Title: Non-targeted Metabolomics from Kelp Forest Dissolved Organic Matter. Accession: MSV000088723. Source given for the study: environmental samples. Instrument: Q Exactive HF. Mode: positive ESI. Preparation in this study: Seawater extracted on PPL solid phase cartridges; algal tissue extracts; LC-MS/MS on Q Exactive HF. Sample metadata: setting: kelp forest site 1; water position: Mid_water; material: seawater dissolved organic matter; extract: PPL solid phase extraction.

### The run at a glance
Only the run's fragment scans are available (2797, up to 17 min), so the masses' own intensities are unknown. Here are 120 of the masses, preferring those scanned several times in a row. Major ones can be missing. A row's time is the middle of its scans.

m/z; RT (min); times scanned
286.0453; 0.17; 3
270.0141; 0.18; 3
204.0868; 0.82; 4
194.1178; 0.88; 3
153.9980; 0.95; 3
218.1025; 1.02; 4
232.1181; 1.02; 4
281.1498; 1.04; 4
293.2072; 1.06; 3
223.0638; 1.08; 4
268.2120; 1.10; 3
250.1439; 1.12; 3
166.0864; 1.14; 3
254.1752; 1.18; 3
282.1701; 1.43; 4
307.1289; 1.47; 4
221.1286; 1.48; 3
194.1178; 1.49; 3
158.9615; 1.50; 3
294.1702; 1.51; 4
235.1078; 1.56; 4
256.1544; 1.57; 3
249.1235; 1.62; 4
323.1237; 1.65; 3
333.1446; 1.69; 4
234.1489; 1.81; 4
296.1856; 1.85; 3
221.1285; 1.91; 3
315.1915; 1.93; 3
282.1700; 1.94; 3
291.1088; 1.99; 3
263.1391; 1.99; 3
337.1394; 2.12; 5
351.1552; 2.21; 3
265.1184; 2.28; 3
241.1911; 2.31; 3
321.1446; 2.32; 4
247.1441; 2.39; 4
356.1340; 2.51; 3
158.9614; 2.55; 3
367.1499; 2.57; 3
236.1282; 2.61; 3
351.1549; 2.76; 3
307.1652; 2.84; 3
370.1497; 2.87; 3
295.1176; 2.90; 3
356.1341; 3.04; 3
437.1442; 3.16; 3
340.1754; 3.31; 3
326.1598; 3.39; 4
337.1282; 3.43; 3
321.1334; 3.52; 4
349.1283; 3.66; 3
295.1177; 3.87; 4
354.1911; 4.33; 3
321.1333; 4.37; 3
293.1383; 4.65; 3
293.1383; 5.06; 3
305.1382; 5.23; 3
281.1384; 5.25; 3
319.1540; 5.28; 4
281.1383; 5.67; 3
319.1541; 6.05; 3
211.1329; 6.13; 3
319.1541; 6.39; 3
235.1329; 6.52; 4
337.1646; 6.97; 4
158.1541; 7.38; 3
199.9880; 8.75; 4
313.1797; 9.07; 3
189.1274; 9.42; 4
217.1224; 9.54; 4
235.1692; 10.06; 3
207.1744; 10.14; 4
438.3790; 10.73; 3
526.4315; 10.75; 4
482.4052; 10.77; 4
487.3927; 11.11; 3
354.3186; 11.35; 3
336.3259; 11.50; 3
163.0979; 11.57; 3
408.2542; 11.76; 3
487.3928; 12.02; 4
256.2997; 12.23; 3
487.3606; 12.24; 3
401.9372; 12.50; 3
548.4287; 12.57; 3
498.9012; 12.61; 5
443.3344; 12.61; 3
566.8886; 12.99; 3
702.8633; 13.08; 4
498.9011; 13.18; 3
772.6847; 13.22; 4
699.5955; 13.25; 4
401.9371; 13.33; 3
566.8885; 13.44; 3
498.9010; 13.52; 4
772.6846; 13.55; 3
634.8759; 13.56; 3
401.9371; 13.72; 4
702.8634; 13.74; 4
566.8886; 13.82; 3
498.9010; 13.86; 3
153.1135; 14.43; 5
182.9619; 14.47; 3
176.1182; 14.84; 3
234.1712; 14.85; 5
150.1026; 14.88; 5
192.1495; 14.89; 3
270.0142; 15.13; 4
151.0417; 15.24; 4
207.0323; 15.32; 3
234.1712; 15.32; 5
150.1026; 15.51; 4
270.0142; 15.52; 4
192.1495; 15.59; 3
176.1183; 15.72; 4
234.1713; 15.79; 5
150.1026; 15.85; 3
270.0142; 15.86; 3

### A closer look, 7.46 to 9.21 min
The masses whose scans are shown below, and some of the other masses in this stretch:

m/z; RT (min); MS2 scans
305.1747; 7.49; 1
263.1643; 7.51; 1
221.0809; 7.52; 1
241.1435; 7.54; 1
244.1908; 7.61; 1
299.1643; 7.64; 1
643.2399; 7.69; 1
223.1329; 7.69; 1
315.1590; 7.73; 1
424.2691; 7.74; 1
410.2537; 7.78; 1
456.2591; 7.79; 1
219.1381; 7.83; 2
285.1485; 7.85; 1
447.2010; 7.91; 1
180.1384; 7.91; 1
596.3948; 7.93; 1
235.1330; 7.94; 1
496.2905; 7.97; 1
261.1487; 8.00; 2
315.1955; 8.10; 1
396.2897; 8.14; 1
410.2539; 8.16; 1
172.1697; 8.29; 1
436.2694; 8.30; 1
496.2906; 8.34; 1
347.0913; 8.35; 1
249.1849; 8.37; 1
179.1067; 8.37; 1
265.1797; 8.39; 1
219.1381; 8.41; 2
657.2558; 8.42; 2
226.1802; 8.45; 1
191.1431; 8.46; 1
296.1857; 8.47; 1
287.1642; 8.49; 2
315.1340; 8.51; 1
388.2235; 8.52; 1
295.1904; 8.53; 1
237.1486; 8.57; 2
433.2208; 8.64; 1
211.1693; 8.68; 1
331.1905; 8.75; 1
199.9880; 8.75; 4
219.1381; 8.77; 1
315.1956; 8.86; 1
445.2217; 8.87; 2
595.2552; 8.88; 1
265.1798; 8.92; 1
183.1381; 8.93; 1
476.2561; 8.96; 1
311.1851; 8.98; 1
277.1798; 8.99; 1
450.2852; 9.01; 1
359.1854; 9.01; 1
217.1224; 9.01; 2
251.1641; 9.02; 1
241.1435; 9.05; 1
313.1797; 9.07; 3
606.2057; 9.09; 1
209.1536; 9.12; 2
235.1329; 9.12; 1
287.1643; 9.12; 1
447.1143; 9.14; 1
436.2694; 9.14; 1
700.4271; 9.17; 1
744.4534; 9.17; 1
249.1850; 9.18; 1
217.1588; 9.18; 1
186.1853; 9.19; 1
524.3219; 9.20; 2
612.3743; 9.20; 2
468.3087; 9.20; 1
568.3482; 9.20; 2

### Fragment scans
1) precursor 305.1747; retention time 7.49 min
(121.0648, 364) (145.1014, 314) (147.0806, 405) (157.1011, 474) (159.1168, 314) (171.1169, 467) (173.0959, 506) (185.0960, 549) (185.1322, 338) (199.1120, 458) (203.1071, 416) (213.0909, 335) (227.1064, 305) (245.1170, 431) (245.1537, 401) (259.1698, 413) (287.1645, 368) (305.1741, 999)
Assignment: Composition C18H25O4+; not identified further. Confidence 1.00.
Peak formulas, by exact mass:
  121.0648 = C8H9O+
  145.1014 = C11H13+
  147.0806 = C10H11O+
  157.1011 = C12H13+
  159.1168 = C12H15+
  171.1169 = C13H15+
  173.0959 = C12H13O+
  185.0960 = C13H13O+
  185.1322 = C14H17+
  199.1120 = C14H15O+
  203.1071 = C13H15O2+
  227.1064 = C15H15O2+
  245.1170 = C15H17O3+ loss of C3H8O
  245.1537 = C16H21O2+ loss of C2H4O2
  259.1698 = C17H23O2+ loss of CH2O2
  287.1645 = C18H23O3+ loss of H2O
  305.1741 = C18H25O4+ (precursor)

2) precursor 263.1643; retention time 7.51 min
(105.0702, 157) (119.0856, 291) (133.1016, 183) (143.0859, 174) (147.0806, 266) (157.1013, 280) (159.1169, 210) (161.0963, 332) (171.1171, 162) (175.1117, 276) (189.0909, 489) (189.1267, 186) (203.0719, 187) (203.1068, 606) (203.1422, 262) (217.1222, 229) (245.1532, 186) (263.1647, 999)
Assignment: Composition C16H23O3+; not identified further. Confidence 1.00.
Peak formulas, by exact mass:
  105.0702 = C8H9+
  119.0856 = C9H11+
  133.1016 = C10H13+
  143.0859 = C11H11+
  147.0806 = C10H11O+
  157.1013 = C12H13+
  159.1169 = C12H15+
  161.0963 = C11H13O+
  171.1171 = C13H15+ loss of C3H8O3
  175.1117 = C12H15O+ loss of C4H8O2
  189.0909 = C12H13O2+ loss of C4H10O
  203.1068 = C13H15O2+ loss of C3H8O
  217.1222 = C14H17O2+ loss of C2H6O
  263.1647 = C16H23O3+ (precursor)

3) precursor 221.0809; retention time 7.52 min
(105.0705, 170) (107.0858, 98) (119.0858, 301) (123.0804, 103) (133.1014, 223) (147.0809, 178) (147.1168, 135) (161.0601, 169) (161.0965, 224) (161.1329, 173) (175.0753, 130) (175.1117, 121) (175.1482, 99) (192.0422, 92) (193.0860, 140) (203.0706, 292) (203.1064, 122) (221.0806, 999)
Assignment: Composition C12H13O4+; not identified further. Confidence 1.00.
Peak formulas, by exact mass:
  105.0705 = C8H9+
  107.0858 = C8H11+
  119.0858 = C9H11+
  123.0804 = C8H11O+ loss of C4H2O3
  133.1014 = C10H13+ loss of C2O4
  147.0809 = C10H11O+ loss of C2H2O3
  161.0601 = C10H9O2+ loss of C2H4O2
  175.0753 = C11H11O2+ loss of CH2O2
  192.0422 = C10H8O4+•
  193.0860 = C11H13O3+ loss of CO
  203.0706 = C12H11O3+ loss of H2O
  221.0806 = C12H13O4+ (precursor)

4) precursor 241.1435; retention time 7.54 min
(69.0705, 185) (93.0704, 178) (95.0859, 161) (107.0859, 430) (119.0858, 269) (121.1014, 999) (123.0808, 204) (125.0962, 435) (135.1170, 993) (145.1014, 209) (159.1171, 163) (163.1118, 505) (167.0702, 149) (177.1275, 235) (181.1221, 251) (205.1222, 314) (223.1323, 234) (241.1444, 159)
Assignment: Likely formula C13H20O4 ([M+H]+, ion C13H21O4+). Confidence 0.96.
Peak formulas, by exact mass:
  69.0705 = C5H9+
  93.0704 = C7H9+
  95.0859 = C7H11+
  107.0859 = C8H11+
  119.0858 = C9H11+
  121.1014 = C9H13+
  123.0808 = C8H11O+
  125.0962 = C8H13O+
  135.1170 = C10H15+
  145.1014 = C11H13+
  159.1171 = C12H15+
  163.1118 = C11H15O+ loss of C2H6O3
  167.0702 = C9H11O3+ loss of C4H10O
  177.1275 = C12H17O+ loss of CH2O2 + H2O
  181.1221 = C11H17O2+ loss of C2H4O2
  205.1222 = C13H17O2+ loss of 2 H2O
  241.1444 = C13H21O4+ (precursor)

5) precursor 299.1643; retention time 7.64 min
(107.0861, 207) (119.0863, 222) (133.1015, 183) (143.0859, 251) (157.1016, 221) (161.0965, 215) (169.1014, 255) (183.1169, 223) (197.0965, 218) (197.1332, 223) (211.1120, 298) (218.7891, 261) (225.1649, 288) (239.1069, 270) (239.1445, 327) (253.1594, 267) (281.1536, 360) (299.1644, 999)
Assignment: Composition C19H23O3+; not identified further. Confidence 0.99.
Peak formulas, by exact mass:
  107.0861 = C8H11+
  119.0863 = C9H11+
  133.1015 = C10H13+
  143.0859 = C11H11+
  157.1016 = C12H13+
  161.0965 = C11H13O+
  169.1014 = C13H13+
  183.1169 = C14H15+
  197.0965 = C14H13O+
  197.1332 = C15H17+
  211.1120 = C15H15O+ loss of C4H8O2
  225.1649 = C17H21+ loss of C2H2O3
  239.1069 = C16H15O2+ loss of C3H8O
  239.1445 = C17H19O+ loss of C2H4O2
  253.1594 = C18H21O+ loss of CH2O2
  281.1536 = C19H21O2+ loss of H2O
  299.1644 = C19H23O3+ (precursor)

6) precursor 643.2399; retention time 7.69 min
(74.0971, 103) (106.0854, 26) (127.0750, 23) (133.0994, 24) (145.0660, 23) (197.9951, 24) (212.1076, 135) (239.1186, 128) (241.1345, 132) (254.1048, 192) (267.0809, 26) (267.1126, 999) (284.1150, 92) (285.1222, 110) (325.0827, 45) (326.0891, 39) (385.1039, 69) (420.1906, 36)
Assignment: Likely formula C34H34N4O9 ([M+H]+, ion C34H35N4O9+). Confidence 0.88.
Peak formulas, by exact mass:
  74.0971 = C4H12N+
  212.1076 = C14H14NO+
  239.1186 = C15H15N2O+
  241.1345 = C15H17N2O+
  254.1048 = C15H14N2O2+•
  267.1126 = C16H15N2O2+
  285.1222 = C13H19NO6+•
  325.0827 = C17H13N2O5+
  385.1039 = C19H17N2O7+

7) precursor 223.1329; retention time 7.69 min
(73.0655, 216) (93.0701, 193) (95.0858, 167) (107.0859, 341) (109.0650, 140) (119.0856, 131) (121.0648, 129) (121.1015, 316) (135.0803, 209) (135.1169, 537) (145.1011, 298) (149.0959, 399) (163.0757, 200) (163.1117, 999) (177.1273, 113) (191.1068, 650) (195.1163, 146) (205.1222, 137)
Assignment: Composition C13H19O3+; not identified further. Confidence 1.00.
Peak formulas, by exact mass:
  73.0655 = C4H9O+
  93.0701 = C7H9+
  95.0858 = C7H11+
  107.0859 = C8H11+
  109.0650 = C7H9O+
  119.0856 = C9H11+
  121.0648 = C8H9O+
  121.1015 = C9H13+
  135.0803 = C9H11O+ loss of C4H8O2
  135.1169 = C10H15+ loss of C3H4O3
  145.1011 = C11H13+ loss of C2H6O3
  149.0959 = C10H13O+ loss of C3H6O2
  163.0757 = C10H11O2+ loss of C3H8O
  163.1117 = C11H15O+ loss of C2H4O2
  177.1273 = C12H17O+ loss of CH2O2
  191.1068 = C12H15O2+ loss of CH4O
  205.1222 = C13H17O2+ loss of H2O

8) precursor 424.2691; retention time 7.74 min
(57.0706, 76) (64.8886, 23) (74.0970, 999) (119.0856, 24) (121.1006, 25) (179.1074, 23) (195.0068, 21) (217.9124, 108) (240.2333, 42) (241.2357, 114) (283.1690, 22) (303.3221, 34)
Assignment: Ion formula probably C23H38NO6+. Another ion of the same compound would help confirm this. Confidence 0.80.
Peak formulas, by exact mass:
  57.0706 = C4H9+
  74.0970 = C4H12N+
  240.2333 = C15H30NO+

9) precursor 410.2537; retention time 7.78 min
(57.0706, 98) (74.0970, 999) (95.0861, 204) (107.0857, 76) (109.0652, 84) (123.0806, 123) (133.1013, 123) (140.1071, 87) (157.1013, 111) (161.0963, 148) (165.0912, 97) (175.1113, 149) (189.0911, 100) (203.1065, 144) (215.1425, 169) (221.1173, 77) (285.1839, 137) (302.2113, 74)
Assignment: Composition C22H36NO6+; not identified further. Confidence 0.99.
Peak formulas, by exact mass:
  57.0706 = C4H9+
  74.0970 = C4H12N+
  95.0861 = C7H11+
  107.0857 = C8H11+
  109.0652 = C7H9O+
  123.0806 = C8H11O+
  133.1013 = C10H13+
  140.1071 = C8H14NO+
  157.1013 = C12H13+
  161.0963 = C11H13O+
  165.0912 = C10H13O2+
  175.1113 = C12H15O+
  189.0911 = C12H13O2+
  203.1065 = C13H15O2+
  221.1173 = C13H17O3+
  302.2113 = C19H28NO2+

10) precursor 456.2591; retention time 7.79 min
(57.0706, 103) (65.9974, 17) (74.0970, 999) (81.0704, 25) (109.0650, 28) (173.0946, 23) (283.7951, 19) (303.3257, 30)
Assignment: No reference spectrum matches. Candidate ion formulas, none certain: C23H38NO8+ 0.75. Small ions: 74.0970 C4H12N+.

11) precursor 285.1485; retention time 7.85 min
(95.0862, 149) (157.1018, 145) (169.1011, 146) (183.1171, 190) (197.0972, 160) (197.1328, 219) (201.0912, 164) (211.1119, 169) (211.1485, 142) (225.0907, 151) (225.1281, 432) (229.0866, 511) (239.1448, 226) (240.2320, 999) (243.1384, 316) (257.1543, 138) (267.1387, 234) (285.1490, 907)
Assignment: Composition C18H21O3+; not identified further. Confidence 0.99.
Peak formulas, by exact mass:
  95.0862 = C7H11+
  157.1018 = C12H13+
  169.1011 = C13H13+
  183.1171 = C14H15+
  197.0972 = C14H13O+ loss of C4H8O2
  197.1328 = C15H17+ loss of C3H4O3
  201.0912 = C13H13O2+ loss of C5H8O
  211.1119 = C15H15O+ loss of C3H6O2
  211.1485 = C16H19+ loss of C2H2O3
  225.0907 = C15H13O2+ loss of C3H8O
  225.1281 = C16H17O+ loss of C2H4O2
  229.0866 = C14H13O3+ loss of C4H8
  243.1384 = C16H19O2+ loss of C2H2O
  257.1543 = C17H21O2+ loss of CO
  267.1387 = C18H19O2+ loss of H2O
  285.1490 = C18H21O3+ (precursor)

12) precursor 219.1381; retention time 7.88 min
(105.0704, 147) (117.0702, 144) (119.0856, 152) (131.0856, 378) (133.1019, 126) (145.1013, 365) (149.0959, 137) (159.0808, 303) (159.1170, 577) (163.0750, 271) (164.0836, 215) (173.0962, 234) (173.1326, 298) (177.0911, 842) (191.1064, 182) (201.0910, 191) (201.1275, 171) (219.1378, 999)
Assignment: Composition C14H19O2+; not identified further. Confidence 1.00.
Peak formulas, by exact mass:
  105.0704 = C8H9+
  117.0702 = C9H9+
  119.0856 = C9H11+
  131.0856 = C10H11+ loss of C4H8O2
  133.1019 = C10H13+ loss of C4H6O2
  145.1013 = C11H13+ loss of C3H6O2
  149.0959 = C10H13O+ loss of C4H6O
  159.0808 = C11H11O+ loss of C3H8O
  159.1170 = C12H15+ loss of C2H4O2
  163.0750 = C10H11O2+ loss of C4H8
  164.0836 = C10H12O2+•
  173.0962 = C12H13O+ loss of C2H6O
  173.1326 = C13H17+ loss of CH2O2
  177.0911 = C11H13O2+ loss of C3H6
  191.1064 = C12H15O2+ loss of C2H4
  201.1275 = C14H17O+ loss of H2O
  219.1378 = C14H19O2+ (precursor)

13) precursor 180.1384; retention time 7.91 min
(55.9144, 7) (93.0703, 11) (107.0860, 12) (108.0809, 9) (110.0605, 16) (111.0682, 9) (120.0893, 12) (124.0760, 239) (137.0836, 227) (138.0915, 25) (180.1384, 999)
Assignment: Composition C11H18NO+; not identified further. Confidence 1.00.
Peak formulas, by exact mass:
  93.0703 = C7H9+ loss of C4H9NO
  107.0860 = C8H11+ loss of C3H7NO
  110.0605 = C6H8NO+ loss of C5H10
  124.0760 = C7H10NO+ loss of C4H8
  137.0836 = C8H11NO+•
  138.0915 = C8H12NO+ loss of C3H6
  180.1384 = C11H18NO+ (precursor)

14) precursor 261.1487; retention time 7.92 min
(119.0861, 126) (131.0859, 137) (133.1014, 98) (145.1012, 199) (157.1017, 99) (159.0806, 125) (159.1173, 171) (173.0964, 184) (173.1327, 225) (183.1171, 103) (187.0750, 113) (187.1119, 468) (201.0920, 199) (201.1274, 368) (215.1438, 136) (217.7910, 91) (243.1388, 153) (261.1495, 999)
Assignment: Composition C16H21O3+; not identified further. Confidence 1.00.
Peak formulas, by exact mass:
  119.0861 = C9H11+
  131.0859 = C10H11+
  133.1014 = C10H13+
  145.1012 = C11H13+
  157.1017 = C12H13+
  159.0806 = C11H11O+
  159.1173 = C12H15+
  173.0964 = C12H13O+ loss of C4H8O2
  173.1327 = C13H17+ loss of C3H4O3
  183.1171 = C14H15+ loss of C2H6O3
  187.0750 = C12H11O2+ loss of C4H10O
  187.1119 = C13H15O+ loss of C3H6O2
  201.0920 = C13H13O2+ loss of C3H8O
  201.1274 = C14H17O+ loss of C2H4O2
  215.1438 = C15H19O+ loss of CH2O2
  243.1388 = C16H19O2+ loss of H2O
  261.1495 = C16H21O3+ (precursor)

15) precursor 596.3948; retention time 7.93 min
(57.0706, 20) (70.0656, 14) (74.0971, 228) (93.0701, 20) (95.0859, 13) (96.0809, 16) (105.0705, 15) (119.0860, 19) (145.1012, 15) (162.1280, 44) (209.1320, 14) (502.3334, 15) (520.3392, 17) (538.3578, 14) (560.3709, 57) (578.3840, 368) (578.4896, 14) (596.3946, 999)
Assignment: Composition C36H54NO6+; not identified further. Confidence 0.96.
Peak formulas, by exact mass:
  57.0706 = C4H9+
  74.0971 = C4H12N+
  93.0701 = C7H9+
  96.0809 = C6H10N+
  105.0705 = C8H9+
  119.0860 = C9H11+
  145.1012 = C11H13+
  162.1280 = C11H16N+
  578.3840 = C36H52NO5+ loss of H2O
  596.3946 = C36H54NO6+ (precursor)

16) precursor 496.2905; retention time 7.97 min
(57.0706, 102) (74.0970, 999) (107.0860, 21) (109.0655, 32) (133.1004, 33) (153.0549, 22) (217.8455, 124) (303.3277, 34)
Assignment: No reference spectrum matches. Candidate ion formulas, none certain: C26H42NO8+ 0.54. Assuming C26H42NO8+: fragments: 74.0970 C4H12N+, 57.0706 C4H9+.

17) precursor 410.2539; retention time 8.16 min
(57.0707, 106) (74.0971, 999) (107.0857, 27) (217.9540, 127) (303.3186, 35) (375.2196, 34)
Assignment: Ion formula probably C22H36NO6+. Confidence 0.68.
Candidates for C22H35NO6 [M+H]+, with the chance of each:
  CCCCNC(=O)C1OC2OC3(CCCCC3)OC2C2OC3(CCCCC3)OC12, p=0.25
  not listed, p=0.75
Peak formulas, by exact mass:
  57.0707 = C4H9+
  74.0971 = C4H12N+

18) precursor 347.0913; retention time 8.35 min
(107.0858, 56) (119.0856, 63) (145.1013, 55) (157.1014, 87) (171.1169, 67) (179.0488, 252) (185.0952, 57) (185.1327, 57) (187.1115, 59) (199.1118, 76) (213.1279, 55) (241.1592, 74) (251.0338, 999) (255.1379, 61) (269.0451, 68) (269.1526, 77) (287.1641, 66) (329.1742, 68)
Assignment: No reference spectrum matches. No confident formula. Small ions: 145.1013 C11H13+, 119.0856 C9H11+, 107.0858 C8H11+.

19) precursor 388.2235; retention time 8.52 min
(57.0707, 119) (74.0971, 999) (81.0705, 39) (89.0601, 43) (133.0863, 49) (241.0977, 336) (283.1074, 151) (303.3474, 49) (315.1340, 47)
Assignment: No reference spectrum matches. Candidate ion formulas, none certain: C21H30N3O4+ 0.69. If right, neutral C21H29N3O4, [M+H]+. Assuming C21H30N3O4+: fragment formulas: 315.1340 C17H19N2O4+, 241.0977 C14H13N2O2+, 74.0971 C4H12N+, 57.0707 C4H9+.

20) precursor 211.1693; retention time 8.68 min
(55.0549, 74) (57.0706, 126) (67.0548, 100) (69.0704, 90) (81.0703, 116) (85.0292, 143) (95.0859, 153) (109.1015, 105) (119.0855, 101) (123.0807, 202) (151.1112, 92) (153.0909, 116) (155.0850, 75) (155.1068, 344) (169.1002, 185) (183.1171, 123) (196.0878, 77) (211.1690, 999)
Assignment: Likely formula C13H22O2 ([M+H]+, ion C13H23O2+). Confidence 0.72.
Peak formulas, by exact mass:
  55.0549 = C4H7+
  57.0706 = C4H9+
  67.0548 = C5H7+
  69.0704 = C5H9+
  81.0703 = C6H9+
  85.0292 = C4H5O2+
  95.0859 = C7H11+
  109.1015 = C8H13+
  123.0807 = C8H11O+ loss of C5H12O
  153.0909 = C9H13O2+ loss of C4H10
  155.1068 = C9H15O2+ loss of C4H8
  211.1690 = C13H23O2+ (precursor)

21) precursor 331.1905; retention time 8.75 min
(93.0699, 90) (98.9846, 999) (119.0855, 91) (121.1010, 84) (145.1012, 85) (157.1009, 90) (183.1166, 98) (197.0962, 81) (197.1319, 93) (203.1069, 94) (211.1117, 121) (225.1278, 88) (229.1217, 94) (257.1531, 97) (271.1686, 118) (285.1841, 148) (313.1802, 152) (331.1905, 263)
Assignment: Composition C20H27O4+; not identified further. Much of the strong signal is not assigned to this ion.

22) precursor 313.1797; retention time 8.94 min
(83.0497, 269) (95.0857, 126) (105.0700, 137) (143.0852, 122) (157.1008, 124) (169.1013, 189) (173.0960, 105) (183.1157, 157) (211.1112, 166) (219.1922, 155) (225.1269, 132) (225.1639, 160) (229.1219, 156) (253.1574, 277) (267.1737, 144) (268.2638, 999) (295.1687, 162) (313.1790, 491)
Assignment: Composition C20H25O3+; not identified further.

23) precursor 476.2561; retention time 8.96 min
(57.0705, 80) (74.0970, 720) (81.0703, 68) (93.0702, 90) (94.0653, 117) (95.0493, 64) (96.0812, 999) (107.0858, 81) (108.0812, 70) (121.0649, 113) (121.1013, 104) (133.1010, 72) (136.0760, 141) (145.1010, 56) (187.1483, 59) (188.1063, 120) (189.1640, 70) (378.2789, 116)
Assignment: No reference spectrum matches. No confident formula. Small ions: 136.0760 C8H10NO+, 121.1013 C9H13+, 121.0649 C8H9O+, 108.0812 C7H10N+, 107.0858 C8H11+, 96.0812 C6H10N+, 95.0493 C6H7O+, 94.0653 C6H8N+, 93.0702 C7H9+, 81.0703 C6H9+, 74.0970 C4H12N+, 57.0705 C4H9+.

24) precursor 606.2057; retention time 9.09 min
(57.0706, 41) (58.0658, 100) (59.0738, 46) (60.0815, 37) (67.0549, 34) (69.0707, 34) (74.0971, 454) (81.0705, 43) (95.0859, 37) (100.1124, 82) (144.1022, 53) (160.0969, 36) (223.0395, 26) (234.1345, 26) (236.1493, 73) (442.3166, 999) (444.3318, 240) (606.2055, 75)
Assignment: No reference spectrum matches. No confident formula. Small ions: 144.1022 C7H14NO2+, 100.1124 C6H14N+, 74.0971 C4H12N+.

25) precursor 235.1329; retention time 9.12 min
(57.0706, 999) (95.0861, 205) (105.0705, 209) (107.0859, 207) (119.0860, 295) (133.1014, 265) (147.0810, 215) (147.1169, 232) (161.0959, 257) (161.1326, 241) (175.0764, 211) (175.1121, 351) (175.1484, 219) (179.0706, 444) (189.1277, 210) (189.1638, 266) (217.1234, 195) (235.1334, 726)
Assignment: Likely formula C14H18O3 ([M+H]+, ion C14H19O3+). Confidence 0.72.
Candidates for C14H18O3 [M+H]+, with the chance of each:
  CC(C)=CC1=C(C)C(C)C2C(=O)OC(=O)C2C1, p=0.04
  CC(C)=CCC1C(C)=CCC2C(=O)OC(=O)C21, p=0.04
  CC(C)=CCCC1=CCC2C(=O)OC(=O)C2C1, p=0.03
  not listed, p=0.89
Peak formulas, by exact mass:
  57.0706 = C4H9+
  95.0861 = C7H11+
  105.0705 = C8H9+
  107.0859 = C8H11+
  119.0860 = C9H11+
  133.1014 = C10H13+
  147.0810 = C10H11O+ loss of C4H8O2
  147.1169 = C11H15+ loss of C3H4O3
  161.0959 = C11H13O+ loss of C3H6O2
  161.1326 = C12H17+ loss of C2H2O3
  175.0764 = C11H11O2+ loss of C3H8O
  175.1121 = C12H15O+ loss of C2H4O2
  179.0706 = C10H11O3+ loss of C4H8
  189.1277 = C13H17O+ loss of CH2O2
  217.1234 = C14H17O2+ loss of H2O
  235.1334 = C14H19O3+ (precursor)

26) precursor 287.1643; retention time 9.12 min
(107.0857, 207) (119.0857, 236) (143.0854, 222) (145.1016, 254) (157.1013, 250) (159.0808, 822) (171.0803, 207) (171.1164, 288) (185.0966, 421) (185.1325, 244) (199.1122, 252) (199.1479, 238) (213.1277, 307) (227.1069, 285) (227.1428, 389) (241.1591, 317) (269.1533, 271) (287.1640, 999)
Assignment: Likely formula C18H22O3 ([M+H]+, ion C18H23O3+). Confidence 0.83.
Candidates for C18H22O3 [M+H]+, with the chance of each:
  Cc1ccc2c(c1)C(=O)CC1C(C)(C(=O)O)CCCC21C, p=0.10
  CC(=O)c1ccc2c(c1)C1(C)CCCC2(C)C1CC(=O)O, p=0.05
  not listed, p=0.85
Peak formulas, by exact mass:
  107.0857 = C8H11+
  119.0857 = C9H11+
  143.0854 = C11H11+
  145.1016 = C11H13+
  157.1013 = C12H13+
  159.0808 = C11H11O+
  171.0803 = C12H11O+
  171.1164 = C13H15+
  185.0966 = C13H13O+
  185.1325 = C14H17+
  199.1122 = C14H15O+ loss of C4H8O2
  199.1479 = C15H19+ loss of C3H4O3
  213.1277 = C15H17O+ loss of C3H6O2
  227.1069 = C15H15O2+ loss of C3H8O
  227.1428 = C16H19O+ loss of C2H4O2
  241.1591 = C17H21O+ loss of CH2O2
  287.1640 = C18H23O3+ (precursor)

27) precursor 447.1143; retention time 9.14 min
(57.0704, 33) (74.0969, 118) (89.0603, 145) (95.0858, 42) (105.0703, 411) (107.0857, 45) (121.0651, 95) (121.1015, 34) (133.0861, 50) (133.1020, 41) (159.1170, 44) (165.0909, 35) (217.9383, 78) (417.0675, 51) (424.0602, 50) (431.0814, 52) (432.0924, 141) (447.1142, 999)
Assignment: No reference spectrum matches. No confident formula. Small ions: 159.1170 C12H15+, 133.1020 C10H13+, 133.0861 C6H13O3+, 121.1015 C9H13+, 121.0651 C8H9O+, 107.0857 C8H11+, 105.0703 C8H9+, 95.0858 C7H11+, 89.0603 C4H9O2+, 74.0969 C4H12N+, 57.0704 C4H9+.

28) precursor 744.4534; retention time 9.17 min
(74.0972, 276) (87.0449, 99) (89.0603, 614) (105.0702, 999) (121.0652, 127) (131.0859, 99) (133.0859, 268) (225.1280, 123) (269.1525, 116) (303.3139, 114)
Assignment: Ion formula probably C38H66NO13+. Confidence 0.89.
Peak formulas, by exact mass:
  87.0449 = C4H7O2+
  89.0603 = C4H9O2+
  105.0702 = C8H9+
  121.0652 = C8H9O+
  131.0859 = C10H11+
  133.0859 = C6H13O3+
  225.1280 = C16H17O+

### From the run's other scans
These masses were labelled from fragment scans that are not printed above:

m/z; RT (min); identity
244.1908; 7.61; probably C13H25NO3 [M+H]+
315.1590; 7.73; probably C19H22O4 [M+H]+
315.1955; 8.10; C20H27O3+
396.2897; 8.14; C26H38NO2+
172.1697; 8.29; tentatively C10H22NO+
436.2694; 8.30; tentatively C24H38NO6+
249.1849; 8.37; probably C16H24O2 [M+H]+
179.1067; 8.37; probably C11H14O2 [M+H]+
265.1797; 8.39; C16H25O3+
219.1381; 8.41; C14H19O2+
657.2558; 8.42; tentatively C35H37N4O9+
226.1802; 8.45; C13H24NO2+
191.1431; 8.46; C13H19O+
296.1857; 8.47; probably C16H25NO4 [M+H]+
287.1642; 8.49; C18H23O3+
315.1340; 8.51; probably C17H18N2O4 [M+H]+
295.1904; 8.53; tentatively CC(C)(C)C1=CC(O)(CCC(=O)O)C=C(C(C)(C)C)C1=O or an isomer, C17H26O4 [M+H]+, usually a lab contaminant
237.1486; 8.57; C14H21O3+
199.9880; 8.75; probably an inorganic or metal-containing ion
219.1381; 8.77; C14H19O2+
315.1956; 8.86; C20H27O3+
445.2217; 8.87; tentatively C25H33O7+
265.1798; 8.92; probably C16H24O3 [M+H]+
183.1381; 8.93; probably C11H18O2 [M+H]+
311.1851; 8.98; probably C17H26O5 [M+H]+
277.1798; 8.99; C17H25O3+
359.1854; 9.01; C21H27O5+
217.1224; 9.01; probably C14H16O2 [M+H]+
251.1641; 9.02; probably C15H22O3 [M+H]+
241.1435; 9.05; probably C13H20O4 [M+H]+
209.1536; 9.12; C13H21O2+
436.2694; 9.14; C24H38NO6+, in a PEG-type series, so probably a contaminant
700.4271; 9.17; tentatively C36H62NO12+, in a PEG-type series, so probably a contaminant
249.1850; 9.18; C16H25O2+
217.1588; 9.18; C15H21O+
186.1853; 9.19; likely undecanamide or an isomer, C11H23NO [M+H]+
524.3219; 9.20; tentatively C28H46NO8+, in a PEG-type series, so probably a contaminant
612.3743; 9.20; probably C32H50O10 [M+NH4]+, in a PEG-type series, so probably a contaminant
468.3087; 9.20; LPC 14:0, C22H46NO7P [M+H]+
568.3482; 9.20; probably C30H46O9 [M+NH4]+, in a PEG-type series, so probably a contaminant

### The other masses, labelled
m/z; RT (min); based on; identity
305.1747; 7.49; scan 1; C18H25O4+
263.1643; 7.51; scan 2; C16H23O3+
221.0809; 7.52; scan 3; C12H13O4+
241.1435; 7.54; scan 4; probably C13H20O4 [M+H]+
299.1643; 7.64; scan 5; C19H23O3+
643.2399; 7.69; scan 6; probably C34H34N4O9 [M+H]+
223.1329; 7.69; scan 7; C13H19O3+
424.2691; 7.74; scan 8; tentatively C23H38NO6+
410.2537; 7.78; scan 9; C22H36NO6+
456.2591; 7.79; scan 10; unknown
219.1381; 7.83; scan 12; C14H19O2+
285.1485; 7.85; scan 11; C18H21O3+
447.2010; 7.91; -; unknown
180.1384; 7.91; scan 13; C11H18NO+
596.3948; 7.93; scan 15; C36H54NO6+
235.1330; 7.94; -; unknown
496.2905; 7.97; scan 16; unknown
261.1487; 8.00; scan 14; C16H21O3+
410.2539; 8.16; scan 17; tentatively C22H36NO6+
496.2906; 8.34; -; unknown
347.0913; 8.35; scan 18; unknown
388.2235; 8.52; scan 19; unknown
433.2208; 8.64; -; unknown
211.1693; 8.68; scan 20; probably C13H22O2 [M+H]+
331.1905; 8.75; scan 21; probably C20H27O4+ (the spectrum may be mixed)
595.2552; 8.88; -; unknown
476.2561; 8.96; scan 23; unknown
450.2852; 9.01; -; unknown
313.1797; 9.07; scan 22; probably C20H25O3+
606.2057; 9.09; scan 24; unknown
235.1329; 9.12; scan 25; probably C14H18O3 [M+H]+
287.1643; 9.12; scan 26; probably C18H22O3 [M+H]+
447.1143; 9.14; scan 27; unknown
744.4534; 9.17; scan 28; tentatively C38H66NO13+, in a PEG-type series, so probably a contaminant